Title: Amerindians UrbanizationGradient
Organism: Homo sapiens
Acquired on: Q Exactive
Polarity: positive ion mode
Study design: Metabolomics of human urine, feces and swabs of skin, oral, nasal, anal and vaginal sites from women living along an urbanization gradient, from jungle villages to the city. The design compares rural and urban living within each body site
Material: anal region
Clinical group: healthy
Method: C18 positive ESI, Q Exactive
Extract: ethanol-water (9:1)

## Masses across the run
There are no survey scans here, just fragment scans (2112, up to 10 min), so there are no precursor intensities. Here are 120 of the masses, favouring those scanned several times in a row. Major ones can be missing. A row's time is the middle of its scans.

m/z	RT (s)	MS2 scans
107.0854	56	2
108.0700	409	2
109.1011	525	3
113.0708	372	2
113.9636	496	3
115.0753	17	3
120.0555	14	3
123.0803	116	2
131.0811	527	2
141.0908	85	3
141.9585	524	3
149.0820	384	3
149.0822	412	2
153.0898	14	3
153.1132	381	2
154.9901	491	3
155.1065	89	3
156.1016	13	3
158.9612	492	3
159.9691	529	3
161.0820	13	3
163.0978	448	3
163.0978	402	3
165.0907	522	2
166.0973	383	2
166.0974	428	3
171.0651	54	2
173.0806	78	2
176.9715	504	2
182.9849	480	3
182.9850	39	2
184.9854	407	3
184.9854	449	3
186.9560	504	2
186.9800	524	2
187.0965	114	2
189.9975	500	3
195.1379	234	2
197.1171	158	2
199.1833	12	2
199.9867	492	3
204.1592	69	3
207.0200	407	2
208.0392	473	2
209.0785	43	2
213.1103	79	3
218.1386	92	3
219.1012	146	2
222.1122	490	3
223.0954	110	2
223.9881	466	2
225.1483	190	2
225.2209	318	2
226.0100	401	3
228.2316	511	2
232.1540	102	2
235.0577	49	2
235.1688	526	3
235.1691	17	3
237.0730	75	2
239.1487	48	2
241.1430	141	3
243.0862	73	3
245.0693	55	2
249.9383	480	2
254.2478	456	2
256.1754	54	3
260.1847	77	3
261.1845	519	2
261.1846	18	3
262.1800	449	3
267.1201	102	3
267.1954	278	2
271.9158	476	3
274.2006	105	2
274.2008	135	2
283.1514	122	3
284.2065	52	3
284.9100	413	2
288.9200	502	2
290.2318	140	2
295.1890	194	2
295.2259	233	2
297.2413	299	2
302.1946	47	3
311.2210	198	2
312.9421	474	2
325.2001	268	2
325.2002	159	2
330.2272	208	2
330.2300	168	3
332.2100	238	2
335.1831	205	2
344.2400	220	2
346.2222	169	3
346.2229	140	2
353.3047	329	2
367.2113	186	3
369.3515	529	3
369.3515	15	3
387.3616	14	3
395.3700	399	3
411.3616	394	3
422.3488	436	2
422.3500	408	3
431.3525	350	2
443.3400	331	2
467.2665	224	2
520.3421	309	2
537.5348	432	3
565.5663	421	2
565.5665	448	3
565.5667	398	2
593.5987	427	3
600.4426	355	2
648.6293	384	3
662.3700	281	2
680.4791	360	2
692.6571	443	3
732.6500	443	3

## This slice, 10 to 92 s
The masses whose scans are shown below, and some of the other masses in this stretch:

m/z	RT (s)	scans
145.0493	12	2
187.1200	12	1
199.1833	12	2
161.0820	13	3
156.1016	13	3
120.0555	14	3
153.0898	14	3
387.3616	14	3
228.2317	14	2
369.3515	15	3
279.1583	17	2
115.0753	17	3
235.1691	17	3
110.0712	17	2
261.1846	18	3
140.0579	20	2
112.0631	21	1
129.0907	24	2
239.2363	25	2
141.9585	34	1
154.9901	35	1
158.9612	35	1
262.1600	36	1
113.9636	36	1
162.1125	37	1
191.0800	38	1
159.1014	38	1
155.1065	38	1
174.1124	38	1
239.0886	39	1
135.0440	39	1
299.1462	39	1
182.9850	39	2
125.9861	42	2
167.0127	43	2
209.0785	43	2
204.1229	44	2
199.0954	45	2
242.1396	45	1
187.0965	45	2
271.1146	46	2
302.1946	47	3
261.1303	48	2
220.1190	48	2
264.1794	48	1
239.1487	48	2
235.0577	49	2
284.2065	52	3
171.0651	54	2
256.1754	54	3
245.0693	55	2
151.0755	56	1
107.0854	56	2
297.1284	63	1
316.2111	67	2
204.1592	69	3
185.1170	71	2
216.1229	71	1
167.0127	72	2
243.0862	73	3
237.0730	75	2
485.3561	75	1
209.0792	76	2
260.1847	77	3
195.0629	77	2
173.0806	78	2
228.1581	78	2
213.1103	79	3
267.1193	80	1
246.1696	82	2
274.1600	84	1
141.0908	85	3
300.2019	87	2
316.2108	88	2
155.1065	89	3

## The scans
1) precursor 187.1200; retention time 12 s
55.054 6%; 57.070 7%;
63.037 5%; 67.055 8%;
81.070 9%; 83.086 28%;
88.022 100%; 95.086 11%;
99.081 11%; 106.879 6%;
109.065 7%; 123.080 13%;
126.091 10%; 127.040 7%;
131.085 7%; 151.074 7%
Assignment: Low-mass fragments fit 95.086 C7H11+, 83.086 C6H11+, 81.070 C6H9+, 67.055 C5H7+, 57.070 C4H9+.

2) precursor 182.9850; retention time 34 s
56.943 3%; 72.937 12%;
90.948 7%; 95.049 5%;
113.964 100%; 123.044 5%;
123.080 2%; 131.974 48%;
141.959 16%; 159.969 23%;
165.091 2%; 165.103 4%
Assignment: Reads as inorganic or metal-containing ion. Confidence 0.80.

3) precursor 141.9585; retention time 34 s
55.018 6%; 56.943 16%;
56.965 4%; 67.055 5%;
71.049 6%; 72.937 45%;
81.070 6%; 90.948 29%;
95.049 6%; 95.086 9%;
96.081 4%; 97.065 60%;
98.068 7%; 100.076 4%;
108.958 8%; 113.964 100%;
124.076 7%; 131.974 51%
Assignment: Reads as iron adduct ion (FeC3H4NO2+). Confidence 0.97.

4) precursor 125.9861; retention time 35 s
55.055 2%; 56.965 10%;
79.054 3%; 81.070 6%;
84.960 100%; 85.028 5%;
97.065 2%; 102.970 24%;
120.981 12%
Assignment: Reads as calcium adduct ion (CaC3H4NO2+). Confidence 0.65.

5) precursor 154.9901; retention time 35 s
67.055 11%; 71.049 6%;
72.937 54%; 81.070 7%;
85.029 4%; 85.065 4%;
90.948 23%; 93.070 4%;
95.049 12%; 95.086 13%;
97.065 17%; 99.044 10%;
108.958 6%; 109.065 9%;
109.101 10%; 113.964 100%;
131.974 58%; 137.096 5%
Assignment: Reads as iron adduct ion (FeC4H7N2O+). Confidence 0.92.

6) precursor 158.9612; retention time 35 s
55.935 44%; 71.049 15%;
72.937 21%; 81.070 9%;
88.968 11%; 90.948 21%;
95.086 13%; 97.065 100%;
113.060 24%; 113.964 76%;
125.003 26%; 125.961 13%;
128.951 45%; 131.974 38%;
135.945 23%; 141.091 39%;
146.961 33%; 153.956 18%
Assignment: Reads as inorganic or metal-containing ion. Confidence 0.80.

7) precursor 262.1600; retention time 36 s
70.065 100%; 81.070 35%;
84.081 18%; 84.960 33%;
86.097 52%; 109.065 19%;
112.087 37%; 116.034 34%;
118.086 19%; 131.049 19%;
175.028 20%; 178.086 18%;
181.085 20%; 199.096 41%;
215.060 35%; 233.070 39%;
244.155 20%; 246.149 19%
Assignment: Low-mass fragments fit 118.086 C5H12NO2+, 86.097 C5H12N+, 84.081 C5H10N+, 81.070 C6H9+, 70.065 C4H8N+. Often a marker: 86.097 (leucine or isoleucine immonium), 84.081 (lysine or pipecolate immonium), 70.065 (proline immonium); isomers are possible.

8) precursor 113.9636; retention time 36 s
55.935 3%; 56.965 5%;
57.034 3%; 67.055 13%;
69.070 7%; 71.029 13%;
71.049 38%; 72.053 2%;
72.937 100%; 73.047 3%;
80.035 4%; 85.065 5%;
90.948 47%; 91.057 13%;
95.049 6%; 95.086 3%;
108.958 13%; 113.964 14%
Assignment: Reads as iron adduct ion (FeC2H4NO+). Confidence 0.97.

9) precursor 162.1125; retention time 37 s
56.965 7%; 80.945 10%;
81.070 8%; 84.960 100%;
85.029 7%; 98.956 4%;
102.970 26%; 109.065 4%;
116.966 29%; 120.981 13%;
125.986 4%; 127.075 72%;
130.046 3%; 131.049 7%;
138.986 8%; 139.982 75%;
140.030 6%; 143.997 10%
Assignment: Losses from the precursor: H2O + NH3 to 127.075. Ion C7H16NO3+, likely [M+NH4]+ of C7H12O3; structure open. Some main peaks are unassigned, so the spectrum may be mixed.

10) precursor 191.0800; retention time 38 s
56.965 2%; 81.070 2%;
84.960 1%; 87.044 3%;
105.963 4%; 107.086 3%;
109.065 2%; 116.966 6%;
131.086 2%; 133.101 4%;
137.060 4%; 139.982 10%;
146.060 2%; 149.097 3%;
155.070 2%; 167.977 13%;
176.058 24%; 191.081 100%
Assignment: Peaks explained: 137.060 C8H9O2+, 107.086 C8H11+, 87.044 C4H7O2+. Ion C10H11N2O2+, likely [M+H]+ of C10H10N2O2; structure open.

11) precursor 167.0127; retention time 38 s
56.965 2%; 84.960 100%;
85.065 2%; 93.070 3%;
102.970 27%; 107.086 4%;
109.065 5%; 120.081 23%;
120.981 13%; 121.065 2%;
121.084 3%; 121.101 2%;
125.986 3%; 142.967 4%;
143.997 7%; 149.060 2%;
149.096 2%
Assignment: Reads as calcium adduct ion (CaC5H7N2O2+). This scan alone may not settle the call. Confidence 0.84.

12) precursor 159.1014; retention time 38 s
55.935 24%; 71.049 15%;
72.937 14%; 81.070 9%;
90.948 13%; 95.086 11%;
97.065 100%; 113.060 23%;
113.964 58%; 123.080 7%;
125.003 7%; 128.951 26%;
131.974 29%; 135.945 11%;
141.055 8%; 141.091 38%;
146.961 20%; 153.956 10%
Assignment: Losses from the precursor: H2O to 141.091, C2H6O to 113.060, CH2O2 + H2O to 95.086. Assigned ions: 141.091 C8H13O2+, 97.065 C6H9O+. Ion C8H15O3+, likely [M+H]+ of C8H14O3; structure open. Some main peaks are unassigned, so the spectrum may be mixed.

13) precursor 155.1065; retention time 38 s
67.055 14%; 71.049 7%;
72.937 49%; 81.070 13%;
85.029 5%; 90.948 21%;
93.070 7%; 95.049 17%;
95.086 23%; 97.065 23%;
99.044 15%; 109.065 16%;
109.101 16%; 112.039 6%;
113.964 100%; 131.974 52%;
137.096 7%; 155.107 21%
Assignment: Losses from the precursor: CH2O2 to 109.101, C2H6O to 109.065, C4H8 to 99.044, C2H4O2 to 95.086. Ion C9H15O2+, likely [M+H]+ of C9H14O2; structure open. Some main peaks are unassigned, so the spectrum may be mixed.

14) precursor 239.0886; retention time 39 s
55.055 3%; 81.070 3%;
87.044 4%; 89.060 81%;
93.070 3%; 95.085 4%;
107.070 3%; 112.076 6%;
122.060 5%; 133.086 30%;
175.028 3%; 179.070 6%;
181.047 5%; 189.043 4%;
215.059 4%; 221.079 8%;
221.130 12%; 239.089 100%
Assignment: Fragment formulas: 221.079 C10H14NaO4+, 181.047 C7H10NaO4+, 179.070 C10H11O3+, 95.085 C7H11+, 89.060 C4H9O2+, 87.044 C4H7O2+. Ion C10H16NaO5+, likely [M+Na]+ of C10H16O5; structure open. Confidence 0.90.

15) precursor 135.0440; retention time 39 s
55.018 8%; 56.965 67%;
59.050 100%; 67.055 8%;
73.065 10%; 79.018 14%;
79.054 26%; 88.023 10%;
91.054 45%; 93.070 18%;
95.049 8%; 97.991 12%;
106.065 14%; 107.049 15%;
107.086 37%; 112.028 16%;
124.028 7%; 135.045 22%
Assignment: Losses from the precursor: CO to 107.049, CO2 to 91.054. Assigned ions: 91.054 C7H7+, 79.054 C6H7+. Ion formula C8H7O2+; adduct and structure open.

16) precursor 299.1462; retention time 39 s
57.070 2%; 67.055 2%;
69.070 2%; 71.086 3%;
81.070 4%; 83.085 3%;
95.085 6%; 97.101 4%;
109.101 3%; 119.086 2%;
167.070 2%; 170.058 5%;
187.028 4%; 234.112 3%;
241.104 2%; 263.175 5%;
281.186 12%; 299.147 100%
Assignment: Ion C13H24NaO6+, likely [M+Na]+ of C13H24O6; structure open. This scan alone may not settle the call. Confidence 0.75.

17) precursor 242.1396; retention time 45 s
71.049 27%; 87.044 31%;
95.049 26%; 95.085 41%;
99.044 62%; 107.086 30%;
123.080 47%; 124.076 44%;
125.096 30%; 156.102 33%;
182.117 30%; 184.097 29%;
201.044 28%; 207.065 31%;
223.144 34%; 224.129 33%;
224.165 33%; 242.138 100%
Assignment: Losses from the precursor: H2O to 224.129. Ion formula probably C12H20NO4+. Another ion of the same compound would help confirm this. Confidence 0.71.

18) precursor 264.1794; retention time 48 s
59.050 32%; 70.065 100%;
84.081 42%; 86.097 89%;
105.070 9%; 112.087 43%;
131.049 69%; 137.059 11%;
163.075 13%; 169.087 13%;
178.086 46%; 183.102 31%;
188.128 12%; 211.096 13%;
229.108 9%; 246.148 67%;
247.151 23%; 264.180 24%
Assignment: Ion formula probably C12H26NO5+. Another ion of the same compound would help confirm this. Confidence 0.52.

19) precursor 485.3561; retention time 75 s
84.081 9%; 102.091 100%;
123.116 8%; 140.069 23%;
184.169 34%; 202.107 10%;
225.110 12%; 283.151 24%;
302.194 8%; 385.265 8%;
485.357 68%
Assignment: Assigned product ions: 184.169 C11H22NO+, 102.091 C5H12NO+. Tentatively CC1(C)CC(OC(=O)CCC(=O)OC2CC(C)(C)N(CCO)C(C)(C)C2)CC(C)(C)N1CCO or a related isomer (C26H48N2O6, [M+H]+). Confidence 0.52.
Candidates for C26H48N2O6 [M+H]+, with the chance of each: CC1(C)CC(OC(=O)CCC(=O)OC2CC(C)(C)N(CCO)C(C)(C)C2)CC(C)(C)N1CCO 0.39; CCON1C(C)(C)CC(OC(=O)CCC(=O)OC2CC(C)(C)N(OCC)C(C)(C)C2)CC1(C)C 0.06; none of these 0.55

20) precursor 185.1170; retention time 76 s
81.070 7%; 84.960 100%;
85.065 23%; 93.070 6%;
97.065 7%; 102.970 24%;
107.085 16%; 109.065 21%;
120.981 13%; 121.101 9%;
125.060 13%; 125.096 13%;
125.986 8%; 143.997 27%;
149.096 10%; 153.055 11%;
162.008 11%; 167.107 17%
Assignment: Losses from the precursor: H2O to 167.107, 2 H2O to 149.096. Fragments: 109.065 C7H9O+, 85.065 C5H9O+. Ion C10H17O3+, likely [M+H]+ of C10H16O3; structure open. Some main peaks are unassigned, so the spectrum may be mixed.

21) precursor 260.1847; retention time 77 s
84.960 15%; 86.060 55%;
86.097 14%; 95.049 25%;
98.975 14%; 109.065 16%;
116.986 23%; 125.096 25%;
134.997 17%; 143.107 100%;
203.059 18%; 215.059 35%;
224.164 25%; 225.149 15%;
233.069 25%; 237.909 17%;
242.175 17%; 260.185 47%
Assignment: Losses from the precursor: H2O to 242.175, H2O + NH3 to 225.149, 2 H2O to 224.164. Ion formula probably C13H26NO4+. This scan alone may not settle the call. Confidence 0.86.

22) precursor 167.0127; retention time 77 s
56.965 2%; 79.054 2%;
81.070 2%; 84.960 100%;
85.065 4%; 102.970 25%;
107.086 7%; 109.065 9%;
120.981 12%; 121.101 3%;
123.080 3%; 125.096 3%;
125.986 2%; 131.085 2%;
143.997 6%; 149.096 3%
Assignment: Reads as inorganic or metal-containing ion. Confidence 0.80.

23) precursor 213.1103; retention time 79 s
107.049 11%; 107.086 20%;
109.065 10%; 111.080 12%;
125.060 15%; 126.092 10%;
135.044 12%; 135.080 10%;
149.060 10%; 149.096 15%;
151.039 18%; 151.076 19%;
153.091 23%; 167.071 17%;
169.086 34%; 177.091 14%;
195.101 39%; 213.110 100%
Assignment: Ion formula probably C9H18NaO4+. This spectrum alone may not be enough to confirm it.

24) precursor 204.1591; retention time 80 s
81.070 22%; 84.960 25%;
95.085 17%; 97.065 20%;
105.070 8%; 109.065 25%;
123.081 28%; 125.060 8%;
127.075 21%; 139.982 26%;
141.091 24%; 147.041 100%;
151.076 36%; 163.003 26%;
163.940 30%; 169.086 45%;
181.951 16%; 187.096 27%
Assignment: Assigned product ions: 141.091 C8H13O2+, 127.075 C7H11O2+, 109.065 C7H9O+, 97.065 C6H9O+, 95.085 C7H11+, 81.070 C6H9+. Ion C10H22NO3+, likely [M+NH4]+ of C10H18O3; structure open. Some main peaks are unassigned, so the spectrum may be mixed.

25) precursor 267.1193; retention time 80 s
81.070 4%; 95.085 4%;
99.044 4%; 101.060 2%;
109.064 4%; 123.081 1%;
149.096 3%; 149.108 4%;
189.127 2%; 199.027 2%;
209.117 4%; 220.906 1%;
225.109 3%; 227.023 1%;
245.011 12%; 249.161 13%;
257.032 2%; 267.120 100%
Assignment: Losses from the precursor: C2H2O to 225.109. Ion formula probably C12H20NaO5+. This scan alone may not settle the call.

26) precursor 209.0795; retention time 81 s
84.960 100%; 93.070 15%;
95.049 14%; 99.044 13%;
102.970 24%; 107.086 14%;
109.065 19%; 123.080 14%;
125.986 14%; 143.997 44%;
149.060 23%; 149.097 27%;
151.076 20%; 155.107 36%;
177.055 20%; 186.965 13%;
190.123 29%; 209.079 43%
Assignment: Losses from the precursor: C2H4O2 to 149.060. Low-mass fragments fit 149.097 C10H13O+, 107.086 C8H11+, 93.070 C7H9+.

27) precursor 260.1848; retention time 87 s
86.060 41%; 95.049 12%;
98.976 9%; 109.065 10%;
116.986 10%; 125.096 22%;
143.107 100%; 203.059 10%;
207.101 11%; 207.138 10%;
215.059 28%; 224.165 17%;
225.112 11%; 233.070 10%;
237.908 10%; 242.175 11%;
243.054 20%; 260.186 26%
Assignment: Losses from the precursor: H2O to 242.175, 2 H2O to 224.165. Ion formula probably C13H26NO4+. This scan alone may not settle the call. Confidence 0.88.

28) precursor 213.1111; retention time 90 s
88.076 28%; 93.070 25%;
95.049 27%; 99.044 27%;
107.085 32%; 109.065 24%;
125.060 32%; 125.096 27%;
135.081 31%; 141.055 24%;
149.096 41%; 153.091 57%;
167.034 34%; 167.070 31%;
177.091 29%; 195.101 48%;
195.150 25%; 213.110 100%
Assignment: Losses from the precursor: H2O to 195.101, C2H6O to 167.070, C2H4O2 to 153.091, CH2O2 + H2O to 149.096. Low-mass fragments fit 149.096 C10H13O+, 107.085 C8H11+, 93.070 C7H9+, 88.076 C4H10NO+.

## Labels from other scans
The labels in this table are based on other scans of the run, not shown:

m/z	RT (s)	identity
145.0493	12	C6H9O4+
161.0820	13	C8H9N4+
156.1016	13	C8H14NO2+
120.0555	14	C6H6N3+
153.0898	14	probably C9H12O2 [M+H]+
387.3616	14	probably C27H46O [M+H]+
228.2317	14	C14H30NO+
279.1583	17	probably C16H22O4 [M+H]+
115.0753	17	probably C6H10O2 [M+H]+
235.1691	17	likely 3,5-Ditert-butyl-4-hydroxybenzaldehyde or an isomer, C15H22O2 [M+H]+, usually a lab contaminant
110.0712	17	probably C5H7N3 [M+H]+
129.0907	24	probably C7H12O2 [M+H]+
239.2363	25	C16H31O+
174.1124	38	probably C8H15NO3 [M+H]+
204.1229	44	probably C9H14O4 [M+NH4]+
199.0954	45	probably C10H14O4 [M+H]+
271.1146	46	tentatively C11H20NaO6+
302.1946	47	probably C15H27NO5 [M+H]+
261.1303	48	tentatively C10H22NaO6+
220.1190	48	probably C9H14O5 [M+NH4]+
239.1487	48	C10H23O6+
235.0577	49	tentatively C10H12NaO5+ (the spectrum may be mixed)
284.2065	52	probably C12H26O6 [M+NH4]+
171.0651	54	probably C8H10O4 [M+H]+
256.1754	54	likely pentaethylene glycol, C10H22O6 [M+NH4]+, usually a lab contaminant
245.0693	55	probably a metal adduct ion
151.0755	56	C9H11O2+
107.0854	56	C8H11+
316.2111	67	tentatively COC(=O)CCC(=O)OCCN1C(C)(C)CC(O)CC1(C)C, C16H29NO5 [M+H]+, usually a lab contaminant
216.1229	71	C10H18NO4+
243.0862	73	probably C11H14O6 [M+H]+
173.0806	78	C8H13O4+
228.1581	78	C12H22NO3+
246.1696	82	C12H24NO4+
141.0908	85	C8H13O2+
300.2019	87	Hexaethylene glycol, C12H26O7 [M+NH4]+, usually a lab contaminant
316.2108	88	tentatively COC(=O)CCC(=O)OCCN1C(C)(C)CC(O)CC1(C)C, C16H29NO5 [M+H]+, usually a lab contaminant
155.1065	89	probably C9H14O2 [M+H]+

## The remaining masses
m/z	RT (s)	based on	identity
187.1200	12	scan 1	unknown
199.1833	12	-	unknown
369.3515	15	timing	probably [M+H-H2O]+ of the molecule that gives 387.3616 (C27H46O)
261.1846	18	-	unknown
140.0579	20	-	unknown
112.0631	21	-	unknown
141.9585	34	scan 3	probably an iron adduct ion
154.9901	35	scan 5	probably an iron adduct ion
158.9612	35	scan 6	probably an inorganic or metal-containing ion
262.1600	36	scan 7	unknown
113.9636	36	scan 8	probably an iron adduct ion
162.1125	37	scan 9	probably C7H12O3 [M+NH4]+ (the spectrum may be mixed)
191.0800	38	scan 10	probably C10H10N2O2 [M+H]+
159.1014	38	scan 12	probably C8H14O3 [M+H]+ (the spectrum may be mixed)
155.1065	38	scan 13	probably C9H14O2 [M+H]+ (the spectrum may be mixed)
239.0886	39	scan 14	probably C10H16O5 [M+Na]+
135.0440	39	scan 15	probably C8H7O2+
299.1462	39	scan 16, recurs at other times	probably C13H24O6 [M+Na]+ (perhaps background, or a peak's tail)
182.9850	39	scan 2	probably an inorganic or metal-containing ion
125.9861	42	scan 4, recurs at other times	probably a calcium adduct ion (perhaps background, or a peak's tail)
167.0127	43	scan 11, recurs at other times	probably a calcium adduct ion (perhaps background, or a peak's tail)
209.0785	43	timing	probably [M+Na]+ of the molecule that gives 204.1229 (C9H14O4)
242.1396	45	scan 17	tentatively C12H20NO4+
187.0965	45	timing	probably [M+H]+ of the molecule that gives 204.1229 (C9H14O4)
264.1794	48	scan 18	tentatively C12H26NO5+
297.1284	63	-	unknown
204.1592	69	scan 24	probably C10H18O3 [M+NH4]+ (the spectrum may be mixed)
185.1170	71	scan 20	probably C10H16O3 [M+H]+ (the spectrum may be mixed)
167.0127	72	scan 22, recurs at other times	probably an inorganic or metal-containing ion (perhaps background, or a peak's tail)
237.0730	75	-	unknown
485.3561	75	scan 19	tentatively CC1(C)CC(OC(=O)CCC(=O)OC2CC(C)(C)N(CCO)C(C)(C)C2)CC(C)(C)N1CCO or an isomer, C26H48N2O6 [M+H]+, usually a lab contaminant
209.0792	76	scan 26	unknown
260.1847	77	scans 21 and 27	tentatively C13H26NO4+
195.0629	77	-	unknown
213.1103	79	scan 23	tentatively C9H18NaO4+
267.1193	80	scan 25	tentatively C12H20NaO5+
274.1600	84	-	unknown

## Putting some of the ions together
- At 14 s, 2 masses probably come from one molecule, C27H46O: 387.3616 [M+H]+ and 369.3515 [M+H-H2O]+.
- At 44 s, 3 masses probably come from one molecule, C9H14O4: 204.1229 [M+NH4]+, 187.0965 [M+H]+ and 209.0785 [M+Na]+.